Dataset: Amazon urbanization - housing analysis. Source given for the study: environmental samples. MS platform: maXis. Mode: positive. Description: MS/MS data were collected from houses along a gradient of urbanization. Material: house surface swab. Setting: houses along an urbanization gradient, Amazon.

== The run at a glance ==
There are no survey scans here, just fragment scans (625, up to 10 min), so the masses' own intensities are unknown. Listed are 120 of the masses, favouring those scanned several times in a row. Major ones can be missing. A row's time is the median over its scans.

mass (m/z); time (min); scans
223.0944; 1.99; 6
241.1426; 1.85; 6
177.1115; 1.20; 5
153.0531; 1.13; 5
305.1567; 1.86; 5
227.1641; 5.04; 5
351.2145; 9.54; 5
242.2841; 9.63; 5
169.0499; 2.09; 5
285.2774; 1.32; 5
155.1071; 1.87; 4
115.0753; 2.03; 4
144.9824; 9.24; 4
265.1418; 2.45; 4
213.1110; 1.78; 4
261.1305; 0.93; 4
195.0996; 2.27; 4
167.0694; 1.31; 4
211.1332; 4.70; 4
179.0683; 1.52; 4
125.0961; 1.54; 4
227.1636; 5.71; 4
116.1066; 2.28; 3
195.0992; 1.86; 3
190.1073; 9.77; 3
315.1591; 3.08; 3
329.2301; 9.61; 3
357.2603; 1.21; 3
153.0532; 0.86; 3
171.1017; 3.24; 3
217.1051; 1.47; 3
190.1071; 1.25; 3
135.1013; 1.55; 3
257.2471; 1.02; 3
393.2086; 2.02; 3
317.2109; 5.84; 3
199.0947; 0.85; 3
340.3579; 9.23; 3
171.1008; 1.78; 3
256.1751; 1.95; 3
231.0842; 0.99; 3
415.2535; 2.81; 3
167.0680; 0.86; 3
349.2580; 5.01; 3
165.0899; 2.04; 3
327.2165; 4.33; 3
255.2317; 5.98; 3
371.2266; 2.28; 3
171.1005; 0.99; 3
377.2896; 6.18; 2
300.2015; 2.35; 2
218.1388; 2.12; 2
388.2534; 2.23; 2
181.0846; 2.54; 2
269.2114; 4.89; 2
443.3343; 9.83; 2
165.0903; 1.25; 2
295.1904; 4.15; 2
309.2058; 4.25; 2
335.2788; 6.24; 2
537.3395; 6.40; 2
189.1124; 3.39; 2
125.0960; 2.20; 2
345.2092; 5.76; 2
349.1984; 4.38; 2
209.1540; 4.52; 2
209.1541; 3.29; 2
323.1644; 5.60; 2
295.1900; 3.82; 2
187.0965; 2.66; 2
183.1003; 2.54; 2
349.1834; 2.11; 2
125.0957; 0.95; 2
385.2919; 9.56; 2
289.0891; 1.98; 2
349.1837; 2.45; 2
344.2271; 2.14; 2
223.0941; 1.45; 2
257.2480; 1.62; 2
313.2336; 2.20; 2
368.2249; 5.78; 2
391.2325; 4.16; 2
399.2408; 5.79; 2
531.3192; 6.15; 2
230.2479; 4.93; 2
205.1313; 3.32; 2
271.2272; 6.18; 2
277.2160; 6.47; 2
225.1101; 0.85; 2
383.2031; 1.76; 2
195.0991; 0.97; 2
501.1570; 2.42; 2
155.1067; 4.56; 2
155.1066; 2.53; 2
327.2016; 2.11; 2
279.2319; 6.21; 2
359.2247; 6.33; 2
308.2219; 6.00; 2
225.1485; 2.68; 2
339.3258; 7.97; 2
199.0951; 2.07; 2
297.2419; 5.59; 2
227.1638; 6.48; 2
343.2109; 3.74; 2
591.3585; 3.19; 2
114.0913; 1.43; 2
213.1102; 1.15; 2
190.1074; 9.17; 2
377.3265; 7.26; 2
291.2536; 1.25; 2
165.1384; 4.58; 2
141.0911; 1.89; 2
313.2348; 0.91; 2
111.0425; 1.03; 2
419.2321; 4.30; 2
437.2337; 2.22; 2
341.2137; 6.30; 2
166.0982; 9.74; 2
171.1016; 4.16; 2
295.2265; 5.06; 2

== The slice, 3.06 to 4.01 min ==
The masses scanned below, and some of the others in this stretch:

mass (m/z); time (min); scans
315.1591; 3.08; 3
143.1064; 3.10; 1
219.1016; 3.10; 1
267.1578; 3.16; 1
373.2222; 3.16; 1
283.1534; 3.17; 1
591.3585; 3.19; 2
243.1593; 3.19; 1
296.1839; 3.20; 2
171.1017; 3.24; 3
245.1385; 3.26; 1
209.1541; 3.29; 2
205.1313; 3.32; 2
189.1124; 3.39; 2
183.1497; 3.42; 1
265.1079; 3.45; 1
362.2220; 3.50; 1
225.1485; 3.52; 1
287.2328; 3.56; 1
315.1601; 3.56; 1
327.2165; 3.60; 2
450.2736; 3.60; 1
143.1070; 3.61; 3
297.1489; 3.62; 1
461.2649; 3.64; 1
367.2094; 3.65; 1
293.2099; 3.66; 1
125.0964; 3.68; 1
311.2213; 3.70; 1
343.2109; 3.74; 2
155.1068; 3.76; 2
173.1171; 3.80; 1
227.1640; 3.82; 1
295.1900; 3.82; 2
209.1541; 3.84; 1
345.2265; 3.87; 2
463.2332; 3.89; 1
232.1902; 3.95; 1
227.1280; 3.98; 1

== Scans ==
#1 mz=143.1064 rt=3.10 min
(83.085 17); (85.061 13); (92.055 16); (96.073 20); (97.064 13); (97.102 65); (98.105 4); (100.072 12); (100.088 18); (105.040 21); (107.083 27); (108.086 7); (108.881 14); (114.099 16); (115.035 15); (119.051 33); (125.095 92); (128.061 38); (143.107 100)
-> The ion is C8H15O2+.

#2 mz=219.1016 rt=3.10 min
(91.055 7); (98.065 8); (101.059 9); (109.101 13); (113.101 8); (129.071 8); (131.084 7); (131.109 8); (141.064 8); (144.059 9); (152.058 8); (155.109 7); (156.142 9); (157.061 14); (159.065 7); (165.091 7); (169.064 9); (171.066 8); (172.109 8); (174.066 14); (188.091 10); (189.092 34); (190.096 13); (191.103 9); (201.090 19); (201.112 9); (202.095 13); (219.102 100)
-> Tentative composition C13H15O3+.

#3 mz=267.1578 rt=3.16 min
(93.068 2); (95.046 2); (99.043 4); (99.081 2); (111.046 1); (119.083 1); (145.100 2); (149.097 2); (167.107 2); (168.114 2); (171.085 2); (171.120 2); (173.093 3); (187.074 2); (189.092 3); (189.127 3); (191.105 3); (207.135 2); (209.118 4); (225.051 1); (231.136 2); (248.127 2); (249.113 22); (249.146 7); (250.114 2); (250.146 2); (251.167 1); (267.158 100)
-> Tentative composition C15H23O4+.

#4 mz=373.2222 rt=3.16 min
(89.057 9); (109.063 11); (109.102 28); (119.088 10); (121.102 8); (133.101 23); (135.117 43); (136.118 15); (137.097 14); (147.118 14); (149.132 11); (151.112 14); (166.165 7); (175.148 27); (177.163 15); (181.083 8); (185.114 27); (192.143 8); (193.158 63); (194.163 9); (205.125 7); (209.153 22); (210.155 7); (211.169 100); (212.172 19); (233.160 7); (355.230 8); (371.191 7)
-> Tentatively CC1=C(CCC(C)OC2OC(CO)C(O)C(O)C2O)C(C)(C)CC(=O)C1 or a related isomer (C19H32O7, [M+H]+). Estimated probability 0.52. Likely class: Fatty Acyls.
Peak formulas, by exact mass:
109.063 C7H9O+
109.102 C8H13+
121.102 C9H13+
133.101 C10H13+
135.117 C10H15+
137.097 C9H13O+
147.118 C11H15+
149.132 C11H17+
151.112 C10H15O+
175.148 C13H19+
177.163 C13H21+
193.158 C13H21O+
209.153 C13H21O2+
211.169 C13H23O2+

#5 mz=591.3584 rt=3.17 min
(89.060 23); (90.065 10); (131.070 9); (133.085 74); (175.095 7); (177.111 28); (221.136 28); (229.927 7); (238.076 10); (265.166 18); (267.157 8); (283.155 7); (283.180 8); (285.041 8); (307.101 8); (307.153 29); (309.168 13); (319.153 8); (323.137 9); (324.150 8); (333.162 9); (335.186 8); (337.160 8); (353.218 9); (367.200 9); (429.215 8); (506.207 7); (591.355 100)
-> Likely HO-PEG13-OH, OCCOCCOCCOCCOCCOCCOCCOCCOCCOCCOCCOCCOCCO (C26H54O14, [M+H]+). Estimated probability 0.85. Likely class: Organooxygen compounds.
Structure candidates for C26H54O14 [M+H]+, most likely first:
HO-PEG13-OH, OCCOCCOCCOCCOCCOCCOCCOCCOCCOCCOCCOCCOCCO: 85%
other: 15%
Peak formulas, by exact mass:
89.060 C4H9O2+
131.070 C6H11O3+
133.085 C6H13O3+
175.095 C8H15O4+
177.111 C8H17O4+
265.166 C12H25O6+
267.157 C15H23O4+
283.155 C15H23O5+
307.101 C12H19O9+
307.153 C17H23O5+
309.168 C17H25O5+
319.153 C18H23O5+
353.218 C16H33O8+
591.355 C26H55O14+ (precursor)

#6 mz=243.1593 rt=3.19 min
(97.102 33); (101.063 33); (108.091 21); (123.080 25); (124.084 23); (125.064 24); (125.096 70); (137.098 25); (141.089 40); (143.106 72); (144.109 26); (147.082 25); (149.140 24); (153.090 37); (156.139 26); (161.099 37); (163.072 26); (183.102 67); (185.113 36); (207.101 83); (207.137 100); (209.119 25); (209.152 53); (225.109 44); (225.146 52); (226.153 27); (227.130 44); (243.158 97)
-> Likely formula C13H22O4 ([M+H]+, ion C13H23O4+).

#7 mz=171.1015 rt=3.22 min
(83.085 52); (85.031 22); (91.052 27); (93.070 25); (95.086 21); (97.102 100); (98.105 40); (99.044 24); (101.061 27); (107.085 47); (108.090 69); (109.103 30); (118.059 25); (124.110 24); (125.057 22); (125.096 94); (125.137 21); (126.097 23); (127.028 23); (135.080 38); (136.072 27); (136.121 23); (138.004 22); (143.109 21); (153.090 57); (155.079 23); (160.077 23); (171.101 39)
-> The ion is C9H15O3+.

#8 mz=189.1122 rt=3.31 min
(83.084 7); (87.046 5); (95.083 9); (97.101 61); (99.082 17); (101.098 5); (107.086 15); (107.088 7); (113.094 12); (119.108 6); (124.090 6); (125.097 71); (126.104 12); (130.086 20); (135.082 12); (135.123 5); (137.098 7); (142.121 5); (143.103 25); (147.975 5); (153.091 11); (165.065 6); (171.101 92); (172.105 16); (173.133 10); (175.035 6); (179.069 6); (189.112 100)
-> [M+H]+ of C9H16O4; best candidate, uncertain: Azelaic acid, O=C(O)CCCCCCCC(=O)O. Estimated probability 0.67. Likely class: Fatty Acyls.
Structure candidates for C9H16O4 [M+H]+, most likely first:
Azelaic acid, O=C(O)CCCCCCCC(=O)O: 67%
other: 33%
Peak formulas, by exact mass:
97.101 C7H13+ (loss of C2H4O4)
107.086 C8H11+
125.097 C8H13O+ (loss of CH2O2 + H2O)
153.091 C9H13O2+ (loss of 2 H2O)
171.101 C9H15O3+ (loss of H2O)
189.112 C9H17O4+ (precursor)

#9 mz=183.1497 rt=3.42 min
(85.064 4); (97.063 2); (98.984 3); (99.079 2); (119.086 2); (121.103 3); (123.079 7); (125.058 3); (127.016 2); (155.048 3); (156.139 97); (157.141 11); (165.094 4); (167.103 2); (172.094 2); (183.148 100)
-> Likely formula C10H18N2O ([M+H]+, ion C10H19N2O+). Estimated probability 0.92.
Peak formulas, by exact mass:
85.064 C5H9O+ (loss of C5H10N2)
156.139 C9H18NO+ (loss of HCN)
183.148 C10H19N2O+ (precursor)

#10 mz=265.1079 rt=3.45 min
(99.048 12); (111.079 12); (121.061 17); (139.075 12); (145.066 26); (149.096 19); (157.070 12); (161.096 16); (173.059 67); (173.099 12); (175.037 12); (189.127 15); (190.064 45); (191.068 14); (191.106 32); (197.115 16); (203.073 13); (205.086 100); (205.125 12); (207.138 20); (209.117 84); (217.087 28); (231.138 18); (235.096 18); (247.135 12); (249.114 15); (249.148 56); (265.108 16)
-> The ion is C14H17O5+. Estimated probability 0.98.
Peak formulas, by exact mass:
139.075 C8H11O2+
149.096 C10H13O+
161.096 C11H13O+
173.059 C11H9O2+ (loss of C3H8O3)
190.064 C11H10O3+•
191.106 C12H15O2+ (loss of C2H2O3)
205.086 C12H13O3+ (loss of C2H4O2)
209.117 C12H17O3+ (loss of C2O2)
217.087 C13H13O3+ (loss of CH4O2)
235.096 C13H15O4+ (loss of CH2O)
265.108 C14H17O5+ (precursor)

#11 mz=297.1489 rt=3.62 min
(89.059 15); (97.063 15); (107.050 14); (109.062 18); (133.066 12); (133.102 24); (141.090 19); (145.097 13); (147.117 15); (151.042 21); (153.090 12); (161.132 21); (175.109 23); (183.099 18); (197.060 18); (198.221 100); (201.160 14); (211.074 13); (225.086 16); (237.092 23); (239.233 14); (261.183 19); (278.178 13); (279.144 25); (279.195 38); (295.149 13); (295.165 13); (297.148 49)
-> Tentative composition C19H21O3+. This scan alone may not settle the call. Some main peaks are unassigned, so the spectrum may be mixed.

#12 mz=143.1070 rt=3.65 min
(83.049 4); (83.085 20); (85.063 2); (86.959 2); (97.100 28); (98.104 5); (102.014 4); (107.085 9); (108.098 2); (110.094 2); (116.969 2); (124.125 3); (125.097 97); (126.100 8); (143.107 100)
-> Likely formula C8H14O2 ([M+H]+, ion C8H15O2+). Estimated probability 0.96. Likely class: Lactones.
Structure candidates for C8H14O2 [M+H]+, most likely first:
CCCC1CCCC(=O)O1: 21%
gamma-Octanolactone, CCCCC1CCC(=O)O1: 12%
other: 67%
Peak formulas, by exact mass:
83.049 C5H7O+ (loss of C3H8O)
83.085 C6H11+ (loss of C2H4O2)
97.100 C7H13+ (loss of CH2O2)
107.085 C8H11+ (loss of 2 H2O)
125.097 C8H13O+ (loss of H2O)
143.107 C8H15O2+ (precursor)

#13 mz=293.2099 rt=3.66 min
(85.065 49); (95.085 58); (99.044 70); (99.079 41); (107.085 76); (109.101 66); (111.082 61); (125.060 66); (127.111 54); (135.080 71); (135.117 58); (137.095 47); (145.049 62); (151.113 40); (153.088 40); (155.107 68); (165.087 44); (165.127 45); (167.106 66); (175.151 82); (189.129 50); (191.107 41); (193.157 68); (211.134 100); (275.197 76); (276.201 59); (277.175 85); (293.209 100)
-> Tentative composition C18H29O3+. Estimated probability 0.54.
Structure candidates for C18H28O3 [M+H]+, most likely first:
Mueggelone, CCC=CCC1OC1C=CC1CCCCCCCC(=O)O1: 10%
other: 90%
Peak formulas, by exact mass:
85.065 C5H9O+
95.085 C7H11+
99.044 C5H7O2+
99.079 C6H11O+
107.085 C8H11+
109.101 C8H13+
125.060 C7H9O2+
127.111 C8H15O+
135.080 C9H11O+
135.117 C10H15+
137.095 C9H13O+
155.107 C9H15O2+
165.127 C11H17O+
167.106 C10H15O2+
191.107 C12H15O2+
193.157 C13H21O+
211.134 C12H19O3+ (loss of C6H10)
293.209 C18H29O3+ (precursor)

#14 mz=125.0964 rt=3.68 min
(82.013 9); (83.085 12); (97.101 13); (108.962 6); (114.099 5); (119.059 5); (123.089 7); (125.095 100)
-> Tentative composition C8H13O+.

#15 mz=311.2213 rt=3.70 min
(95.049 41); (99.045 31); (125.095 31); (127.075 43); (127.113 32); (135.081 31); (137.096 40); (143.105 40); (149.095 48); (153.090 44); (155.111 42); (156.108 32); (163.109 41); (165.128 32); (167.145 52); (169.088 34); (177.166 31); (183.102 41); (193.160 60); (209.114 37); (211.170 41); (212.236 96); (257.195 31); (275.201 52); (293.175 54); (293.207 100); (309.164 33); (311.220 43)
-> Tentative composition C18H31O4+.

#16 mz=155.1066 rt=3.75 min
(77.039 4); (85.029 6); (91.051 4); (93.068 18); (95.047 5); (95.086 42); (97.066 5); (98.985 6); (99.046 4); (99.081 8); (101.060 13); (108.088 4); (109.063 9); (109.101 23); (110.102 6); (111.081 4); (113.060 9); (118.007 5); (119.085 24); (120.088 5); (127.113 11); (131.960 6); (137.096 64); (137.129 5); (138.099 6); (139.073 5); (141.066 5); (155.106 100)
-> Likely formula C9H14O2 ([M+H]+, ion C9H15O2+). Estimated probability 0.95. Likely class: Lactones.
Structure candidates for C9H14O2 [M+H]+, most likely first:
Octahydrocoumarin, trans-(-)-, O=C1CCC2CCCCC2O1: 33%
5-pent-1-enyloxolan-2-one, CCCC=CC1CCC(=O)O1: 18%
5-(3-methylbut-1-enyl)oxolan-2-one, CC(C)C=CC1CCC(=O)O1: 5%
5-(2,2-dimethylcyclopropyl)oxolan-2-one, CC1(C)CC1C1CCC(=O)O1: 3%
other: 41%
Peak formulas, by exact mass:
77.039 C6H5+
85.029 C4H5O2+ (loss of C5H10)
95.086 C7H11+ (loss of C2H4O2)
97.066 C6H9O+ (loss of C3H6O)
99.081 C6H11O+ (loss of C3H4O)
101.060 C5H9O2+ (loss of C4H6)
109.101 C8H13+ (loss of CH2O2)
111.081 C7H11O+ (loss of C2H4O)
113.060 C6H9O2+ (loss of C3H6)
119.085 C9H11+ (loss of 2 H2O)
127.113 C8H15O+ (loss of CO)
137.096 C9H13O+ (loss of H2O)
155.106 C9H15O2+ (precursor)

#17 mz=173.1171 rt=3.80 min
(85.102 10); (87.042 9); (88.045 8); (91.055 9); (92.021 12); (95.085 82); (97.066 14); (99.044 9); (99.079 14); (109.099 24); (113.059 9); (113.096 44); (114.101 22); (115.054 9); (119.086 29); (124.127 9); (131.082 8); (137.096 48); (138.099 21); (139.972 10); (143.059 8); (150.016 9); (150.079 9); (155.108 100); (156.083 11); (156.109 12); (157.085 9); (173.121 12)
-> Likely formula C9H16O3 ([M+H]+, ion C9H17O3+). Estimated probability 0.88.
Peak formulas, by exact mass:
85.102 C6H13+ (loss of C3H4O3)
91.055 C7H7+
95.085 C7H11+ (loss of C2H6O3)
97.066 C6H9O+ (loss of C3H8O2)
99.044 C5H7O2+ (loss of C4H10O)
99.079 C6H11O+ (loss of C3H6O2)
113.059 C6H9O2+ (loss of C3H8O)
113.096 C7H13O+ (loss of C2H4O2)
119.086 C9H11+ (loss of 3 H2O)
137.096 C9H13O+ (loss of 2 H2O)
155.108 C9H15O2+ (loss of H2O)
157.085 C8H13O3+ (loss of CH4)

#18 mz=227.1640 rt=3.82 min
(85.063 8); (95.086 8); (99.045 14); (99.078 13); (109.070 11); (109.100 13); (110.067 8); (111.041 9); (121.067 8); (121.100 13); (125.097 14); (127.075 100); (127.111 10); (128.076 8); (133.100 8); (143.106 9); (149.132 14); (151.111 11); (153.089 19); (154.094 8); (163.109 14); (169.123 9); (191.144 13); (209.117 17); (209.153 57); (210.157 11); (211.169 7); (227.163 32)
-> The ion is C13H23O3+. Estimated probability 0.96.
Peak formulas, by exact mass:
85.063 C5H9O+
95.086 C7H11+
99.045 C5H7O2+
109.100 C8H13+
121.100 C9H13+
127.075 C7H11O2+
127.111 C8H15O+
133.100 C10H13+
143.106 C8H15O2+ (loss of C5H8O)
149.132 C11H17+ (loss of C2H6O3)
151.111 C10H15O+ (loss of C3H8O2)
169.123 C10H17O2+ (loss of C3H6O)
191.144 C13H19O+ (loss of 2 H2O)
209.153 C13H21O2+ (loss of H2O)
227.163 C13H23O3+ (precursor)

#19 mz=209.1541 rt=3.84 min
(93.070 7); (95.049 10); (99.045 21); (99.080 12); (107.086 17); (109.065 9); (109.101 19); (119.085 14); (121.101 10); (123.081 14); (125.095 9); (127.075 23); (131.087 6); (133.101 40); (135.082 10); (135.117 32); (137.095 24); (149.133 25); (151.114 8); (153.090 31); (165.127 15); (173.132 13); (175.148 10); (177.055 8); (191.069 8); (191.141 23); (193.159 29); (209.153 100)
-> The ion is C13H21O2+. Estimated probability 1.00.
Peak formulas, by exact mass:
93.070 C7H9+
95.049 C6H7O+
99.045 C5H7O2+
99.080 C6H11O+
107.086 C8H11+
109.065 C7H9O+
109.101 C8H13+
119.085 C9H11+ (loss of C4H10O2)
121.101 C9H13+ (loss of C4H8O2)
123.081 C8H11O+ (loss of C5H10O)
125.095 C8H13O+ (loss of C5H8O)
127.075 C7H11O2+ (loss of C6H10)
131.087 C10H11+
133.101 C10H13+ (loss of C3H8O2)
135.117 C10H15+ (loss of C3H6O2)
137.095 C9H13O+ (loss of C4H8O)
149.133 C11H17+ (loss of C2H4O2)
153.090 C9H13O2+ (loss of C4H8)
165.127 C11H17O+ (loss of C2H4O)
173.132 C13H17+ (loss of 2 H2O)
209.153 C13H21O2+ (precursor)

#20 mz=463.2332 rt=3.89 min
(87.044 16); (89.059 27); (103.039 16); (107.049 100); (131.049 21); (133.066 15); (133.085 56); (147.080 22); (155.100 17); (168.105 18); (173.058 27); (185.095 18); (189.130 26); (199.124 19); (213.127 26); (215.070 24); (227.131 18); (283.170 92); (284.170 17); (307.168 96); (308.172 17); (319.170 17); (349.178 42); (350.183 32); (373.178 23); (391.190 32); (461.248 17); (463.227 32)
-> [M+H]+ of C25H34O8; probably OCC1OC(OC(CCCCc2ccc(O)cc2)CCc2ccc(O)cc2)C(O)C(O)C1O or a near isomer. Estimated probability 0.74.
Structure candidates for C25H34O8 [M+H]+, most likely first:
OCC1OC(OC(CCCCc2ccc(O)cc2)CCc2ccc(O)cc2)C(O)C(O)C1O: 19%
other: 81%
Peak formulas, by exact mass:
87.044 C4H7O2+
89.059 C4H9O2+
103.039 C4H7O3+
107.049 C7H7O+
131.049 C9H7O+
133.085 C6H13O3+
147.080 C10H11O+
185.095 C13H13O+
213.127 C15H17O+
215.070 C13H11O3+
283.170 C19H23O2+
319.170 C22H23O2+
349.178 C23H25O3+
373.178 C25H25O3+
391.190 C25H27O4+

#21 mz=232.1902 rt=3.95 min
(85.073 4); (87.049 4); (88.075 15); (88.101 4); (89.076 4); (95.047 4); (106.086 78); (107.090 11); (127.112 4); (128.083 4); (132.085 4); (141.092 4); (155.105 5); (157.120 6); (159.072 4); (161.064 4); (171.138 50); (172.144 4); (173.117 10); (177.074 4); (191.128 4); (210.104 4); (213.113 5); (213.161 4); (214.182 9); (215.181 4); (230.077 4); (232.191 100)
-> Likely N,N-bis(2-hydroxyethyl)octanamide, CCCCCCCC(=O)N(CCO)CCO (C12H25NO3, [M+H]+). Estimated probability 0.71.
Structure candidates for C12H25NO3 [M+H]+, most likely first:
N,N-bis(2-hydroxyethyl)octanamide, CCCCCCCC(=O)N(CCO)CCO: 71%
other: 29%
Peak formulas, by exact mass:
88.075 C4H10NO+
106.086 C4H12NO2+
127.112 C8H15O+
171.138 C10H19O2+ (loss of C2H7NO)
173.117 C9H17O3+ (loss of C3H9N)
232.191 C12H26NO3+ (precursor)

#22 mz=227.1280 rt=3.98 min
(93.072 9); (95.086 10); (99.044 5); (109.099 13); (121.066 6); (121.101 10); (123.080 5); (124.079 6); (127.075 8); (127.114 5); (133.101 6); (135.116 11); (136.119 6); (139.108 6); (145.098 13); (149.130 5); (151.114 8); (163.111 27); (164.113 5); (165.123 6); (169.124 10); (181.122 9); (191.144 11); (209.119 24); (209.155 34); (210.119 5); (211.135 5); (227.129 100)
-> Tentative composition C12H19O4+.

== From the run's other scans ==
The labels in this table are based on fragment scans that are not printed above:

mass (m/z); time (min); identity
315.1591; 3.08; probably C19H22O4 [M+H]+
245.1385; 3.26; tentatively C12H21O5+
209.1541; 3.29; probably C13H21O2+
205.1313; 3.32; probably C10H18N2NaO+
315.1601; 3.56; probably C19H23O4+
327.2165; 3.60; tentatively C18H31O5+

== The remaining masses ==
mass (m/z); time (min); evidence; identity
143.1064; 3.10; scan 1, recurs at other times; probably C8H15O2+ (perhaps background, or a peak's tail)
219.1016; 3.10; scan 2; tentatively C13H15O3+
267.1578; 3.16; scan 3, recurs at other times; tentatively C15H23O4+ (perhaps background, or a peak's tail)
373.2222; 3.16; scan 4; tentatively CC1=C(CCC(C)OC2OC(CO)C(O)C(O)C2O)C(C)(C)CC(=O)C1 or an isomer, C19H32O7 [M+H]+
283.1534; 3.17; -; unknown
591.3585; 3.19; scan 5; likely HO-PEG13-OH, C26H54O14 [M+H]+, usually a lab contaminant
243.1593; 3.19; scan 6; probably C13H22O4 [M+H]+
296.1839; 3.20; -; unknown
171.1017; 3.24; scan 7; probably C9H15O3+
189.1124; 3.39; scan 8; tentatively Azelaic acid, C9H16O4 [M+H]+
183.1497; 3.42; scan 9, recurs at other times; probably C10H18N2O [M+H]+ (perhaps background, or a peak's tail)
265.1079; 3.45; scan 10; C14H17O5+
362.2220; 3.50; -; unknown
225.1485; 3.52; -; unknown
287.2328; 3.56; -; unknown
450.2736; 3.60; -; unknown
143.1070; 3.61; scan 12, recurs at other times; probably C8H14O2 [M+H]+ (perhaps background, or a peak's tail)
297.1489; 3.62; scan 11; tentatively C19H21O3+ (the spectrum may be mixed)
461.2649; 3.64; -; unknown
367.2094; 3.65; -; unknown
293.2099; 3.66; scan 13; tentatively C18H29O3+
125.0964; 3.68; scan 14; tentatively C8H13O+
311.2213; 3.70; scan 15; tentatively C18H31O4+
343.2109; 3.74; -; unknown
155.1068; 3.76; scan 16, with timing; probably [M+H-H2O]+ of the molecule that gives 173.1171 (C9H16O3)
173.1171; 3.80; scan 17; probably C9H16O3 [M+H]+
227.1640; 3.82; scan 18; C13H23O3+
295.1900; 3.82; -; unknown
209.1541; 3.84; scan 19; C13H21O2+
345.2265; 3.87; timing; probably [2M+H]+ of the molecule that gives 173.1171 (C9H16O3)
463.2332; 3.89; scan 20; likely OCC1OC(OC(CCCCc2ccc(O)cc2)CCc2ccc(O)cc2)C(O)C(O)C1O or an isomer, C25H34O8 [M+H]+
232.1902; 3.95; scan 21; likely N,N-bis(2-hydroxyethyl)octanamide, C12H25NO3 [M+H]+, usually a lab contaminant
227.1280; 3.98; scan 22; tentatively C12H19O4+

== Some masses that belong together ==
- At 3.80 min, 3 masses probably come from one molecule, C9H16O3: 173.1171 [M+H]+, 155.1068 [M+H-H2O]+ and 345.2265 [2M+H]+.